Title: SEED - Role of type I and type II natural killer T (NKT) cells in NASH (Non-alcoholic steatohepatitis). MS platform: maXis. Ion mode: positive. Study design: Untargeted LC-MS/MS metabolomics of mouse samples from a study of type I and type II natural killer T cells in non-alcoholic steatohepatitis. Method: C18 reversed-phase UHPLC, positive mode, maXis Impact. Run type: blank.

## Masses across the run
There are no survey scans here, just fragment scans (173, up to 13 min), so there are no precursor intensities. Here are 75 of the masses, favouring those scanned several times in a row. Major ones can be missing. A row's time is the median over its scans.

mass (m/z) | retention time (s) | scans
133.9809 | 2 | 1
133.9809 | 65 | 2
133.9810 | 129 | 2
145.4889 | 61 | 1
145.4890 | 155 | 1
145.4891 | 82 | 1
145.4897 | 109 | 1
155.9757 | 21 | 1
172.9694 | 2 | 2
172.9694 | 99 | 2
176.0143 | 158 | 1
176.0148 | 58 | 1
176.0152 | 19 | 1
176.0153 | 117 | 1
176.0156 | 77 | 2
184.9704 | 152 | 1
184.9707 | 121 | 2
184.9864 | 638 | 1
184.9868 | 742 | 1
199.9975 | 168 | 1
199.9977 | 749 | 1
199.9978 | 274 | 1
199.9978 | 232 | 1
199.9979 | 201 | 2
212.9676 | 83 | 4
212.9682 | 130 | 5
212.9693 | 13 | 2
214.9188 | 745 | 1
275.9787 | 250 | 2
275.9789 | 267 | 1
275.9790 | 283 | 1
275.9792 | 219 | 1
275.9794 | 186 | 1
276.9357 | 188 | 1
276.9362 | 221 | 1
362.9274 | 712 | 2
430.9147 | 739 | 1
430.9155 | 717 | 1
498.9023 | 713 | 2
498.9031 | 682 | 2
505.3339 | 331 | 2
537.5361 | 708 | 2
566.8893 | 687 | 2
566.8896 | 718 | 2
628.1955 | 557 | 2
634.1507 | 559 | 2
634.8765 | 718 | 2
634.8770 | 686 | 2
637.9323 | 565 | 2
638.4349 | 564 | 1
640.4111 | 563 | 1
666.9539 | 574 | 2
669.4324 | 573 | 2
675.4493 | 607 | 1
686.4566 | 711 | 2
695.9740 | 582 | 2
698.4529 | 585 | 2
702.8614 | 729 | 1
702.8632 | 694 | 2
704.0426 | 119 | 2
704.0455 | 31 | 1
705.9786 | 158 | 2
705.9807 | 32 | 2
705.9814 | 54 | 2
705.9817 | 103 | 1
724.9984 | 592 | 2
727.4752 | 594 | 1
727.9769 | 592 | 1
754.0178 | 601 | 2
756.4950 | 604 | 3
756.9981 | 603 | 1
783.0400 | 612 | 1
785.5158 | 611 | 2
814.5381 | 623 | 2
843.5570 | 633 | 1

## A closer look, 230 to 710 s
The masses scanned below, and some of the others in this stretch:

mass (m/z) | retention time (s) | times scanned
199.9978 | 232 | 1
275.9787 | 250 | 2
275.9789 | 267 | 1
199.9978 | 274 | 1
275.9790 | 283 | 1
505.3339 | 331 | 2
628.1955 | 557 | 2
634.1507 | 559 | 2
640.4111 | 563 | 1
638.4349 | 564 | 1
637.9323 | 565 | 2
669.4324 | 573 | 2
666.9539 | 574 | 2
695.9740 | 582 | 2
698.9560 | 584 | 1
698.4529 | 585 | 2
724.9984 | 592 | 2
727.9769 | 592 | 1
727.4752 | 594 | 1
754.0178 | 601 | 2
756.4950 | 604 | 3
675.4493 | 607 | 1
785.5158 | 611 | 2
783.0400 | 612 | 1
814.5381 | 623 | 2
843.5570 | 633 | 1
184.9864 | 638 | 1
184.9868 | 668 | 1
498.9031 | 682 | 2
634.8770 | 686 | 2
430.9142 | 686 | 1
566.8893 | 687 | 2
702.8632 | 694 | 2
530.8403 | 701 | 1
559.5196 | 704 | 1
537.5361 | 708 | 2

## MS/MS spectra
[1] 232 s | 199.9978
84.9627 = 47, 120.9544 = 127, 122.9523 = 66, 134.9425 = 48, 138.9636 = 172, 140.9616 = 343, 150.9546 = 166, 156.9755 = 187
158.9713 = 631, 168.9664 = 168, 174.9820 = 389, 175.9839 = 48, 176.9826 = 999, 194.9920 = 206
Likely inorganic or metal-containing ion. Confidence 0.80.

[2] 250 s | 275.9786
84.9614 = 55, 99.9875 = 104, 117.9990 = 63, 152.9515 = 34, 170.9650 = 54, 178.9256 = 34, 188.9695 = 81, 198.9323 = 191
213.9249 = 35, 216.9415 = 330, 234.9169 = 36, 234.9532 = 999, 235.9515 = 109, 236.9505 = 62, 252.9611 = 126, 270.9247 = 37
Likely inorganic or metal-containing ion. Confidence 0.80.

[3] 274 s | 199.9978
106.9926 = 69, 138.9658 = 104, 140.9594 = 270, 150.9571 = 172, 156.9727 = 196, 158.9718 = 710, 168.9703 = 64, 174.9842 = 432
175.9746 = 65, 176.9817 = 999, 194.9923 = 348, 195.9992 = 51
Likely inorganic or metal-containing ion. Confidence 0.80.

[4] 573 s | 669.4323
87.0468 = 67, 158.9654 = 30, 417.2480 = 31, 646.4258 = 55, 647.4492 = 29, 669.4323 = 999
Tentative composition C40H61O8+. This scan alone may not settle the call.

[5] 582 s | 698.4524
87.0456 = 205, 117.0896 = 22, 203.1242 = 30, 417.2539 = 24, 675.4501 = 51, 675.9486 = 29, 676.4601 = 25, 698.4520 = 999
Likely siloxane background ion. This scan alone may not settle the call. Confidence 0.93.

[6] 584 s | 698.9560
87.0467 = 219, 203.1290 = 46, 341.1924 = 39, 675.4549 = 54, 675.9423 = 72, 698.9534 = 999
Likely siloxane background ion. This scan alone may not settle the call. Confidence 0.92.

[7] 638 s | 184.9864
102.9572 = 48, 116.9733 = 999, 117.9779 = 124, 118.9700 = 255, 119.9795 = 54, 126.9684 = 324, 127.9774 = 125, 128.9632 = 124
Likely inorganic or metal-containing ion. Confidence 0.80.

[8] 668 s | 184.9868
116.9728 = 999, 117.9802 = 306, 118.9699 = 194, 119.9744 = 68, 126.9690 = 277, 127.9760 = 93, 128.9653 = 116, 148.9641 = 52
Likely inorganic or metal-containing ion. Confidence 0.80.

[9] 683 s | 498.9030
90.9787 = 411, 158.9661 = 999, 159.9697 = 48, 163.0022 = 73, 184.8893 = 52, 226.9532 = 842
Likely salt cluster ion. Confidence 0.96.

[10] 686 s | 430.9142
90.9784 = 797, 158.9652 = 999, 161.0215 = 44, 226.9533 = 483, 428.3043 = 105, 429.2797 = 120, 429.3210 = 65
Likely salt cluster ion. Confidence 0.84.

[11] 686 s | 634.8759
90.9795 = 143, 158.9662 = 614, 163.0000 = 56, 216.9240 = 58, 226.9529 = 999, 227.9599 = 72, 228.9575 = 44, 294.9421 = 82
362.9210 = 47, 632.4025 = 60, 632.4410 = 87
Likely salt cluster ion. Confidence 0.80.

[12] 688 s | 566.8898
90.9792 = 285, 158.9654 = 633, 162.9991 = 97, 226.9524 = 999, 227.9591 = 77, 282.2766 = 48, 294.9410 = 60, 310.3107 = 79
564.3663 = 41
Likely salt cluster ion. Confidence 0.80.

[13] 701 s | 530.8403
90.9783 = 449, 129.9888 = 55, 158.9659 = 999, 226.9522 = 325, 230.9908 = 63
Reads as salt cluster ion (C5H9O12Cl2Na7K+). Confidence 0.85.

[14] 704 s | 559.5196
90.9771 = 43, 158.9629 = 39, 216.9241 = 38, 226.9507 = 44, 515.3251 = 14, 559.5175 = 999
Ion formula C34H68N2NaO2+; adduct and structure open. This ion alone may not settle the call.

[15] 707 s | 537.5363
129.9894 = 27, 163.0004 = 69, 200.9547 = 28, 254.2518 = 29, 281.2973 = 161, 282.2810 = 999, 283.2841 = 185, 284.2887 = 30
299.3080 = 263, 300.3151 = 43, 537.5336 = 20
[M+H]+ of C34H68N2O2; a weak lead is N-[2-(hexadecanoylamino)ethyl]hexadecanamide, CCCCCCCCCCCCCCCC(=O)NCCNC(=O)CCCCCCCCCCCCCCC or something close to it. Confidence 0.68. Likely class: Fatty Acyls.
Peak assignments: m/z 537.5336 precursor; m/z 299.3080 C18H39N2O+; m/z 282.2810 C18H36NO+; m/z 281.2973 C18H37N2+

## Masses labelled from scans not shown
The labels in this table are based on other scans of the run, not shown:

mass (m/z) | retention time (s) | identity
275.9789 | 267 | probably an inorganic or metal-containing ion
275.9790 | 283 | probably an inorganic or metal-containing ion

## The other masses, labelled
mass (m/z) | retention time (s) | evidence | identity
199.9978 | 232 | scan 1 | probably an inorganic or metal-containing ion
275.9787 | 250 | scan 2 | probably an inorganic or metal-containing ion
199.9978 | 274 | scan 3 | probably an inorganic or metal-containing ion
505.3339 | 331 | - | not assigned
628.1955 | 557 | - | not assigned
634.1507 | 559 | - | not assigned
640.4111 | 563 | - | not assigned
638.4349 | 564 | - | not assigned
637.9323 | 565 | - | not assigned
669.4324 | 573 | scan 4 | tentatively C40H61O8+
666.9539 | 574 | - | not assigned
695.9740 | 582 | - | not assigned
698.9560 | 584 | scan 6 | probably a siloxane background ion
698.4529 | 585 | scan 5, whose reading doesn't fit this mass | not assigned
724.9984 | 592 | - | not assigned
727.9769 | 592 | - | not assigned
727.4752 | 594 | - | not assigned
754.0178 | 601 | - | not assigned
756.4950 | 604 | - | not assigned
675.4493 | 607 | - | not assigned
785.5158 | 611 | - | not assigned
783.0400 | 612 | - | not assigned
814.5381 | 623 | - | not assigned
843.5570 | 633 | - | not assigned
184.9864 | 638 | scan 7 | probably an inorganic or metal-containing ion
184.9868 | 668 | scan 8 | probably an inorganic or metal-containing ion
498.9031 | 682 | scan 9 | probably a salt cluster ion
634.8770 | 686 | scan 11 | probably a salt cluster ion
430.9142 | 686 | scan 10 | probably a salt cluster ion
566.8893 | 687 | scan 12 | probably a salt cluster ion
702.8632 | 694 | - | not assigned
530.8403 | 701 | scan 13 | probably a salt cluster ion
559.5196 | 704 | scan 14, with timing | probably [M+Na]+ of the molecule that gives 537.5361 (tentatively N-[2-(hexadecanoylamino)ethyl]hexadecanamide or an isomer), usually a lab contaminant
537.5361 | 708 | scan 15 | tentatively N-[2-(hexadecanoylamino)ethyl]hexadecanamide or an isomer, C34H68N2O2 [M+H]+, usually a lab contaminant

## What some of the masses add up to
- At 708 s, 2 masses probably come from one molecule, tentatively N-[2-(hexadecanoylamino)ethyl]hexadecanamide or an isomer (C34H68N2O2), usually a lab contaminant: 537.5361 [M+H]+ and 559.5196 [M+Na]+.